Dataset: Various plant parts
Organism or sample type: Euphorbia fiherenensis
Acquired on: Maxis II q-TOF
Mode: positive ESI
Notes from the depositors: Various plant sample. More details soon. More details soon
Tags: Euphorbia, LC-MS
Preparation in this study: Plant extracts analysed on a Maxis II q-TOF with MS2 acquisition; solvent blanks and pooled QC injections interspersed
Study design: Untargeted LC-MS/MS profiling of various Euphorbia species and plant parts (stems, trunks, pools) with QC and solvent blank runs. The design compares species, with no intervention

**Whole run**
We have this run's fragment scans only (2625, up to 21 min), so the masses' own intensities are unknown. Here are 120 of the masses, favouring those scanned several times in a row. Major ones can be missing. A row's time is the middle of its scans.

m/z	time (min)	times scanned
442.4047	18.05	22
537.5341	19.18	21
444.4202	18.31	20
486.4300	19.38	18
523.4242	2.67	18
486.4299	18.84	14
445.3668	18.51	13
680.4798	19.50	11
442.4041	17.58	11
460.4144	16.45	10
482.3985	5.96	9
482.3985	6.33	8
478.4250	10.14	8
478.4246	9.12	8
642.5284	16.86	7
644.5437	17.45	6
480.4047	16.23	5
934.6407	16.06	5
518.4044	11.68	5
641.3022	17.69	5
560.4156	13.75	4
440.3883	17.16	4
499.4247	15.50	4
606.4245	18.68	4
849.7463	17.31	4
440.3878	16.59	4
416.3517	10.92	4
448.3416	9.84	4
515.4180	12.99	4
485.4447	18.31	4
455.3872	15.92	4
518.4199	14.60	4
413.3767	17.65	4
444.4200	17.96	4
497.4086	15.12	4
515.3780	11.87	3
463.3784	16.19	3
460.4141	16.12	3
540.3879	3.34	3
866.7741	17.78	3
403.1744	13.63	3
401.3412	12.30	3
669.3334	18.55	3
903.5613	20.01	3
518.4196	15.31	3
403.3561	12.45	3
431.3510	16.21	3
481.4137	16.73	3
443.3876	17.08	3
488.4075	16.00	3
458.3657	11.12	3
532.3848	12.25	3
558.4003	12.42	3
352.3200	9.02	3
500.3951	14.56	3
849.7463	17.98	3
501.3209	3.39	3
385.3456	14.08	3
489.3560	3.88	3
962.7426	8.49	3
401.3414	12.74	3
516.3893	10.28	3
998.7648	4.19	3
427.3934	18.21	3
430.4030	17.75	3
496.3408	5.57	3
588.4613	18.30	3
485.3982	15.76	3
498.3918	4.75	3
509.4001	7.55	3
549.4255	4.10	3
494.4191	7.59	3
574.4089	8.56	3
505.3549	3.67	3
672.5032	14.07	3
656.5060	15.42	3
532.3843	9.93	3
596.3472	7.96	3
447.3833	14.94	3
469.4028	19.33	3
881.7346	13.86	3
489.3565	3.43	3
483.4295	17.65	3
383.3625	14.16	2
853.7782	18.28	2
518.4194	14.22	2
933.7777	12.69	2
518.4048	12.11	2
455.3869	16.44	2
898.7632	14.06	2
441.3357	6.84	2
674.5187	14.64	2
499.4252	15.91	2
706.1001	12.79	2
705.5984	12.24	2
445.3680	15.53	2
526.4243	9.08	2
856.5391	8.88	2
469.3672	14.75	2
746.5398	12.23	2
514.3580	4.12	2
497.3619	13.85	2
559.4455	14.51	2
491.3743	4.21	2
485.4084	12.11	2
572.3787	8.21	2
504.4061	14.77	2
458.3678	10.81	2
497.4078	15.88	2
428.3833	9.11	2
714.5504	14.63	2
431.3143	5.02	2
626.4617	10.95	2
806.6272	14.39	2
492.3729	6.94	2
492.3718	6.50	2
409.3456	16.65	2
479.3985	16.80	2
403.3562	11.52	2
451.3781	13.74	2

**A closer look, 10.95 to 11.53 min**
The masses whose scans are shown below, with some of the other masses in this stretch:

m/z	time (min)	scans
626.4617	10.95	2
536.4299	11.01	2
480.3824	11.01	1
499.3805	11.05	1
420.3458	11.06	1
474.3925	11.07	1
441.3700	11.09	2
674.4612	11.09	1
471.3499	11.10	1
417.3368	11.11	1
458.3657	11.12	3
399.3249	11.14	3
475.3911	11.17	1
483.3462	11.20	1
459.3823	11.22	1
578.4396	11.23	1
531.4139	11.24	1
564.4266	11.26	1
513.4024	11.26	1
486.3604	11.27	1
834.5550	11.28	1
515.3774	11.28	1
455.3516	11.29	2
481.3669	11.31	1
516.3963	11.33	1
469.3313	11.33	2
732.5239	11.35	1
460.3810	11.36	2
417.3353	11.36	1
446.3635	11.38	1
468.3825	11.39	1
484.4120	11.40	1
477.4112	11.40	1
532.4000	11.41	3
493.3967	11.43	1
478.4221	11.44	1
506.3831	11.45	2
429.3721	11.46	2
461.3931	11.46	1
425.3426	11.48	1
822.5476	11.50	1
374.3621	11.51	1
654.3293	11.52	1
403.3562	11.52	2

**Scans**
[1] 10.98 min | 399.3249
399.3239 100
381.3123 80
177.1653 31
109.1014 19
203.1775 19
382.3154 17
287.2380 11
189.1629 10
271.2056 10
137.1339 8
Ion C27H43O2+, likely [M+H]+ of C27H42O2; structure open.
Peak assignments:
- 109.1014 = C8H13+
- 137.1339 = C10H17+
- 271.2056 = C19H27O+
- 287.2380 = C20H31O+
- 381.3123 = C27H41O+ (H2O lost)
- 399.3239 = precursor

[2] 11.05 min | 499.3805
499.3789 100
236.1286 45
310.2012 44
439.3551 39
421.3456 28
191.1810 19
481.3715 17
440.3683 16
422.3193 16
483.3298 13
Ion formula probably C32H51O4+.

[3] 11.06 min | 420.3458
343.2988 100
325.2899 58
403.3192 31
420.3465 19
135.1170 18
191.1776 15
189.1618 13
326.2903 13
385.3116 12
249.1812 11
Composition C26H46NO3+; not identified further.
Peak assignments:
- 325.2899 = C24H37+
- 343.2988 = C24H39O+ (C2H7NO2 lost)
- 385.3116 = C26H41O2+ (H2O + NH3 lost)
- 403.3192 = C26H43O3+ (NH3 lost)
- 420.3465 = precursor

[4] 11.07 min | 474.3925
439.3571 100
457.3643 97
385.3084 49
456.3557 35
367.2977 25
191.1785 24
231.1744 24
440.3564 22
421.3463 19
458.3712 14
Composition C30H52NO3+; not identified further. A better scan would help confirm this.
Peak assignments:
- 231.1744 = C16H23O+
- 385.3084 = C26H41O2+ (C4H11NO lost)
- 421.3463 = C30H45O+ (2 H2O + NH3 lost)
- 439.3571 = C30H47O2+ (H2O + NH3 lost)
- 440.3564 = C29H46NO2+
- 457.3643 = C30H49O3+ (NH3 lost)

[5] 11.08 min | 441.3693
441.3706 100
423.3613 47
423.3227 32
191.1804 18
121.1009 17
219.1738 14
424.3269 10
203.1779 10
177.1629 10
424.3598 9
Ion C30H49O2+, likely [M+H]+ of C30H48O2; structure open.
Peak assignments:
- 219.1738 = C15H23O+
- 423.3613 = C30H47O+ (H2O lost)
- 441.3706 = precursor

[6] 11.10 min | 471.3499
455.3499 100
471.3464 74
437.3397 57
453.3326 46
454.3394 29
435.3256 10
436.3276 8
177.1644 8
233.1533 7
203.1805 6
Ion C30H47O4+, likely [M+H]+ of C30H46O4; structure open.

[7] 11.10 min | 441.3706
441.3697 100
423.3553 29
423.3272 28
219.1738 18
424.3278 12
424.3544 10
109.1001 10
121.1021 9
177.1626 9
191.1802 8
Ion C30H49O2+, likely [M+H]+ of C30H48O2; structure open.
Peak assignments:
- 109.1001 = C8H13+
- 219.1738 = C15H23O+
- 441.3697 = precursor

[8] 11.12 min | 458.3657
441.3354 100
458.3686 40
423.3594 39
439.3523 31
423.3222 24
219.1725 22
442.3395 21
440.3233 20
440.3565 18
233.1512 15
Ion C29H48NO3+, likely [M+NH4]+ of C29H44O3; structure open. A better scan would help confirm this.
Peak assignments:
- 219.1725 = C15H23O+
- 233.1512 = C15H21O2+
- 423.3222 = C29H43O2+ (H2O + NH3 lost)
- 440.3565 = C29H46NO2+ (H2O lost)
- 441.3354 = C29H45O3+ (NH3 lost)

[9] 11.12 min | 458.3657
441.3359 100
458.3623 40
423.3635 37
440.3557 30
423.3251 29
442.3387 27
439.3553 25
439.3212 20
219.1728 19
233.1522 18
Composition C29H48NO3+; not identified further. A better scan would help confirm this.
Peak assignments:
- 219.1728 = C15H23O+
- 233.1522 = C15H21O2+
- 423.3251 = C29H43O2+ (H2O + NH3 lost)
- 440.3557 = C29H46NO2+ (H2O lost)
- 441.3359 = C29H45O3+ (NH3 lost)
- 458.3623 = precursor

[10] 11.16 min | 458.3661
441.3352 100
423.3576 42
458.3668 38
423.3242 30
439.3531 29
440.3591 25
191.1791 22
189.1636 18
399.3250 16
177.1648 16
Ion C29H48NO3+, likely [M+NH4]+ of C29H44O3; structure open. A better scan would help confirm this.
Peak assignments:
- 399.3250 = C27H43O2+ (C2H5NO lost)
- 423.3242 = C29H43O2+ (H2O + NH3 lost)
- 441.3352 = C29H45O3+ (NH3 lost)
- 458.3668 = precursor

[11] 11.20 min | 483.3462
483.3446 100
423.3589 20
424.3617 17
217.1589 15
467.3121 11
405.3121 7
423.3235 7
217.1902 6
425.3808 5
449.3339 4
Ion formula probably C31H47O4+.
Peak assignments:
- 217.1589 = C15H21O+
- 405.3121 = C29H41O+ (C2H6O3 lost)
- 423.3235 = C29H43O2+ (C2H4O2 lost)
- 467.3121 = C30H43O4+ (CH4 lost)
- 483.3446 = precursor

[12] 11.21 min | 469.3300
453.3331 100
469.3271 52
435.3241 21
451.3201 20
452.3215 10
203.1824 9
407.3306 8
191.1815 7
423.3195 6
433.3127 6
Composition C30H45O4+; not identified further.

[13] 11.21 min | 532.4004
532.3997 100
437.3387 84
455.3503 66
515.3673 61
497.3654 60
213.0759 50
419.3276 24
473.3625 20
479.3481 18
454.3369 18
Ion formula probably C32H54NO5+.
Peak assignments:
- 213.0759 = C10H13O5+
- 419.3276 = C30H43O+
- 437.3387 = C30H45O2+
- 455.3503 = C30H47O3+ (C2H7NO2 lost)
- 473.3625 = C30H49O4+ (C2H5NO lost)
- 479.3481 = C32H47O3+ (2 H2O + NH3 lost)
- 497.3654 = C32H49O4+ (H2O + NH3 lost)
- 515.3673 = C32H51O5+ (NH3 lost)
- 532.3997 = precursor

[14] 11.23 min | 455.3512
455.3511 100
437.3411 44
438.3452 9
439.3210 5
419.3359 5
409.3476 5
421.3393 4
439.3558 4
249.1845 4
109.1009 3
Ion C30H47O3+, likely [M+H]+ of C30H46O3; structure open.
Peak assignments:
- 109.1009 = C8H13+
- 249.1845 = C16H25O2+
- 409.3476 = C29H45O+ (CH2O2 lost)
- 437.3411 = C30H45O2+ (H2O lost)
- 439.3210 = C29H43O3+ (CH4 lost)
- 455.3511 = precursor

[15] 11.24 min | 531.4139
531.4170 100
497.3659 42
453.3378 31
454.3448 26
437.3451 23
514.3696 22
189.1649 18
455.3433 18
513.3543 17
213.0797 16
Composition C32H55N2O4+; not identified further. This ion alone may not settle the call.
Peak assignments:
- 437.3451 = C30H45O2+
- 453.3378 = C30H45O3+
- 531.4170 = precursor

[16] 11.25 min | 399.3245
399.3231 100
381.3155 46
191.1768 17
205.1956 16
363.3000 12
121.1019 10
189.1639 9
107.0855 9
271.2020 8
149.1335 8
Composition C27H43O2+; not identified further.
Peak assignments:
- 107.0855 = C8H11+
- 205.1956 = C15H25+
- 271.2020 = C19H27O+
- 363.3000 = C27H39+ (2 H2O lost)
- 381.3155 = C27H41O+ (H2O lost)
- 399.3231 = precursor

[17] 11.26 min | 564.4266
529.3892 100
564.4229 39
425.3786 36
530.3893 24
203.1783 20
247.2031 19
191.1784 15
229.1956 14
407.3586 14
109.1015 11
Ion C33H58NO6+, likely [M+NH4]+ of C33H54O6; structure open.
Peak assignments:
- 109.1015 = C8H13+
- 229.1956 = C17H25+
- 247.2031 = C17H27O+
- 425.3786 = C30H49O+
- 529.3892 = C33H53O5+ (H2O + NH3 lost)
- 564.4229 = precursor

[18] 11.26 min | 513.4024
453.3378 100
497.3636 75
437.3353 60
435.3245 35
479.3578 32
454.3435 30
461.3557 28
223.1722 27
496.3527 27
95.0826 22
Ion formula probably C32H53N2O3+. This ion alone may not settle the call.
Peak assignments:
- 435.3245 = C30H43O2+
- 437.3353 = C30H45O2+ (C2H8N2O lost)
- 453.3378 = C30H45O3+ (C2H8N2 lost)
- 461.3557 = C31H45N2O+
- 479.3578 = C31H47N2O2+

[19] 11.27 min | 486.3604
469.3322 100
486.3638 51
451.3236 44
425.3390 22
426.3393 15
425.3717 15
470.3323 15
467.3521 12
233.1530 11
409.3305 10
Precursor loses NH3 to 469.3322, H2O + NH3 to 451.3236, C2H4O2 to 426.3393. Tentative formulas, best first: C27H52NO4S+, score 0.82. The first would be C27H51NO4S as [M+H]+. Assuming C27H52NO4S+: assigned ions: 470.3323 C26H48NO4S+, 469.3322 C27H49O4S+, 451.3236 C27H47O3S+, 426.3393 C25H48NO2S+, 425.3390 C26H49O2S+, 409.3305 C25H45O4+, 233.1530 C15H21O2+. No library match.

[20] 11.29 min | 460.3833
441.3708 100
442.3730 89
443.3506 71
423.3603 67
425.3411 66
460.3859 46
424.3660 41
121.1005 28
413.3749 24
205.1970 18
Ion formula probably C29H50NO3+. May be an in-source fragment.

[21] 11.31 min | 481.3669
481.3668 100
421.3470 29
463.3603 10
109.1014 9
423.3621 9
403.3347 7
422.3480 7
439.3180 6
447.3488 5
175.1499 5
Composition C32H49O3+; not identified further. This ion alone may not settle the call.
Peak assignments:
- 109.1014 = C8H13+
- 403.3347 = C30H43+ (C2H6O3 lost)
- 421.3470 = C30H45O+ (C2H4O2 lost)
- 423.3621 = C30H47O+ (C2H2O2 lost)
- 439.3180 = C29H43O3+ (C3H6 lost)
- 463.3603 = C32H47O2+ (H2O lost)
- 481.3668 = precursor

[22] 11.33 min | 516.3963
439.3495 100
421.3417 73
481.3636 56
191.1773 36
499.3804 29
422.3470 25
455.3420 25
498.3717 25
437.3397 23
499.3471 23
No formula scored well. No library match.

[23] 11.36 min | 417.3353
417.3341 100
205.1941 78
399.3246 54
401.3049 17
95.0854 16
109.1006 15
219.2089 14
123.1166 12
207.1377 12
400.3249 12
Composition C27H45O3+; not identified further.
Peak assignments:
- 95.0854 = C7H11+
- 109.1006 = C8H13+
- 205.1941 = C15H25+
- 207.1377 = C13H19O2+
- 219.2089 = C16H27+
- 399.3246 = C27H43O2+ (H2O lost)
- 401.3049 = C26H41O3+ (CH4 lost)
- 417.3341 = precursor

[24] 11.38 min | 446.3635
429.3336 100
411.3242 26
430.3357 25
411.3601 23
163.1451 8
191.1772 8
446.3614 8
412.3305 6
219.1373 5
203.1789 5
Ion C28H48NO3+, likely [M+NH4]+ of C28H44O3; structure open.
Peak assignments:
- 219.1373 = C14H19O2+
- 411.3242 = C28H43O2+ (H2O + NH3 lost)
- 429.3336 = C28H45O3+ (NH3 lost)
- 446.3614 = precursor

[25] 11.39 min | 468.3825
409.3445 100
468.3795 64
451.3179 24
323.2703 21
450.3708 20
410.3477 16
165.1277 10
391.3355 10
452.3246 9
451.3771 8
Composition C29H51NNaO2+; not identified further. This ion alone may not settle the call.
Peak assignments:
- 165.1277 = C11H17O+
- 450.3708 = C29H49NNaO+ (H2O lost)
- 468.3795 = precursor

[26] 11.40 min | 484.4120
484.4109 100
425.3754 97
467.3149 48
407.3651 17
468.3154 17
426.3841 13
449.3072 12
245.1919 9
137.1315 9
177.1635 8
Ion formula probably C32H54NO2+.
Peak assignments:
- 137.1315 = C10H17+
- 245.1919 = C17H25O+
- 407.3651 = C30H47+ (C2H7NO2 lost)
- 425.3754 = C30H49O+ (C2H5NO lost)
- 484.4109 = precursor

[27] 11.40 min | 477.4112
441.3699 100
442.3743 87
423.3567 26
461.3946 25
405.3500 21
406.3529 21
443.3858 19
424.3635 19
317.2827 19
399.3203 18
Ion formula probably C30H54NO3+. What was isolated is the M+1 isotope of that ion.

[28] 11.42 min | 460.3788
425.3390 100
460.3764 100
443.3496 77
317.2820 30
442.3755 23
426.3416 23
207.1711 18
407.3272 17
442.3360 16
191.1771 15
Precursor loses NH3 to 443.3496, H2O + NH3 to 425.3390. Tentative formulas, best first: C24H50N3O5+, score 0.56. Assuming C24H50N3O5+: assigned ions: 443.3496 C24H47N2O5+, 425.3390 C24H45N2O4+, 407.3272 C24H43N2O3+, 207.1711 C9H23N2O3+. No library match.

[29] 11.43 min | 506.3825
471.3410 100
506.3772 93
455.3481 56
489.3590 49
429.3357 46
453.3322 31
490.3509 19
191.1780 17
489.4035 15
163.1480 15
Ion formula probably C30H52NO5+.
Peak assignments:
- 429.3357 = C28H45O3+ (C2H7NO2 lost)
- 453.3322 = C30H45O3+ (2 H2O + NH3 lost)
- 471.3410 = C30H47O4+ (H2O + NH3 lost)
- 489.3590 = C30H49O5+ (NH3 lost)
- 490.3509 = C29H48NO5+ (CH4 lost)
- 506.3772 = precursor

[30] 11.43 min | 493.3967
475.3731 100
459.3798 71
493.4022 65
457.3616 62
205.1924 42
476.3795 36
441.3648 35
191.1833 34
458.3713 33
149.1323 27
Ion formula probably C29H53N2O4+. This ion alone may not settle the call.

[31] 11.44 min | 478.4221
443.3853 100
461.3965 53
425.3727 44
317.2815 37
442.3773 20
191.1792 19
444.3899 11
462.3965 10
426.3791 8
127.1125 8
Ion formula probably C30H56NO3+.
Peak assignments:
- 127.1125 = C8H15O+
- 317.2815 = C22H37O+
- 425.3727 = C30H49O+ (2 H2O + NH3 lost)
- 443.3853 = C30H51O2+ (H2O + NH3 lost)
- 461.3965 = C30H53O3+ (NH3 lost)
- 462.3965 = C29H52NO3+ (CH4 lost)

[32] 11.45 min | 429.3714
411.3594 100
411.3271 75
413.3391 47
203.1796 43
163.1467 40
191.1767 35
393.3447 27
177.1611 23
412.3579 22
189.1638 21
Precursor loses H2O to 411.3594. No formula scored well. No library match.

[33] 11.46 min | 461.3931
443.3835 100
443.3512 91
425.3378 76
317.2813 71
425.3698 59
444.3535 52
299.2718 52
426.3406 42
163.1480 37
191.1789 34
Ion formula probably C30H51O3+. What was isolated is the M+2 isotope of that ion.

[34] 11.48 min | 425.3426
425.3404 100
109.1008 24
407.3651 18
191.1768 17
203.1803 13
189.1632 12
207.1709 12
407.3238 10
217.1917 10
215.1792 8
Composition C29H45O2+; not identified further. A better scan would help confirm this.
Peak assignments:
- 109.1008 = C8H13+
- 215.1792 = C16H23+
- 425.3404 = precursor

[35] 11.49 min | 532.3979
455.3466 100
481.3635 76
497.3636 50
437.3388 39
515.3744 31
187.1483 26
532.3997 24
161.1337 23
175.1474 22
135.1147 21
Ion C32H54NO5+, likely [M+NH4]+ of C32H50O5; structure open.
Peak assignments:
- 175.1474 = C13H19+
- 187.1483 = C14H19+
- 437.3388 = C30H45O2+
- 455.3466 = C30H47O3+ (C2H7NO2 lost)
- 497.3636 = C32H49O4+ (H2O + NH3 lost)
- 515.3744 = C32H51O5+ (NH3 lost)
- 532.3997 = precursor

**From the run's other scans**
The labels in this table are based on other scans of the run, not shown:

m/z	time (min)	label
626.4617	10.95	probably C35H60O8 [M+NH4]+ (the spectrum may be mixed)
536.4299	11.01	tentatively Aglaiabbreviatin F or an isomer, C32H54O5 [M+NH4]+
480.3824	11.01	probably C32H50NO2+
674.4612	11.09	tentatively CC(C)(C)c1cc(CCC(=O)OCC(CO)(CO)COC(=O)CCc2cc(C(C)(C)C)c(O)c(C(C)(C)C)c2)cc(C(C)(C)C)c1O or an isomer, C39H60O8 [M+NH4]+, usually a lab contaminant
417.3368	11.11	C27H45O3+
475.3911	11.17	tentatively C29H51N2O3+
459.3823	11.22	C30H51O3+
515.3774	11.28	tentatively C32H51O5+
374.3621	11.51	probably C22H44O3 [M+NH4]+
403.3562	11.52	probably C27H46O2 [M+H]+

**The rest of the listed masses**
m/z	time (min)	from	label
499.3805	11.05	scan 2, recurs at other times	tentatively C32H51O4+ (perhaps background, or a peak's tail)
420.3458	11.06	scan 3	C26H46NO3+
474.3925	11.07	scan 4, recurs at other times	probably C30H52NO3+ (perhaps background, or a peak's tail)
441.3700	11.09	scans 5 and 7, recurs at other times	probably C30H48O2 [M+H]+ (perhaps background, or a peak's tail)
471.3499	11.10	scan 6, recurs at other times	probably C30H46O4 [M+H]+ (perhaps background, or a peak's tail)
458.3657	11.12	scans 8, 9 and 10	probably C29H44O3 [M+NH4]+
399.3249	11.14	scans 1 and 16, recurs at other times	probably C27H42O2 [M+H]+ (perhaps background, or a peak's tail)
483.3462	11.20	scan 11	tentatively C31H47O4+
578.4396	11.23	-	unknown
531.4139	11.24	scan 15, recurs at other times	probably C32H55N2O4+ (perhaps background, or a peak's tail)
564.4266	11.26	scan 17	probably C33H54O6 [M+NH4]+
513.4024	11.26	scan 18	tentatively C32H53N2O3+
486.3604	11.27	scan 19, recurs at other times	unknown (perhaps background, or a peak's tail)
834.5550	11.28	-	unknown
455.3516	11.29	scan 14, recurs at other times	probably C30H46O3 [M+H]+ (perhaps background, or a peak's tail)
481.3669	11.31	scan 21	probably C32H49O3+
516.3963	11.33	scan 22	unknown
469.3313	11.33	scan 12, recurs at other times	probably C30H45O4+ (perhaps background, or a peak's tail)
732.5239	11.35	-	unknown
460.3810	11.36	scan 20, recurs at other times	tentatively C29H50NO3+ (perhaps background, or a peak's tail)
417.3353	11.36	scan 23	C27H45O3+
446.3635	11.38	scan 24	probably C28H44O3 [M+NH4]+
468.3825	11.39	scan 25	probably C29H51NNaO2+
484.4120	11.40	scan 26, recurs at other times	tentatively C32H54NO2+ (perhaps background, or a peak's tail)
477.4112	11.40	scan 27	perhaps an isotope peak of C30H54NO3+
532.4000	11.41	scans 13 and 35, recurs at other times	probably C32H50O5 [M+NH4]+ (perhaps background, or a peak's tail)
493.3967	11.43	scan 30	tentatively C29H53N2O4+
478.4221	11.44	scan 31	tentatively C30H56NO3+
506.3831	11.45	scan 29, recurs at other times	tentatively C30H52NO5+ (perhaps background, or a peak's tail)
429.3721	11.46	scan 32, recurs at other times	unknown (perhaps background, or a peak's tail)
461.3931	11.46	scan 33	perhaps an isotope peak of C30H51O3+
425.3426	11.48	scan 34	probably C29H45O2+
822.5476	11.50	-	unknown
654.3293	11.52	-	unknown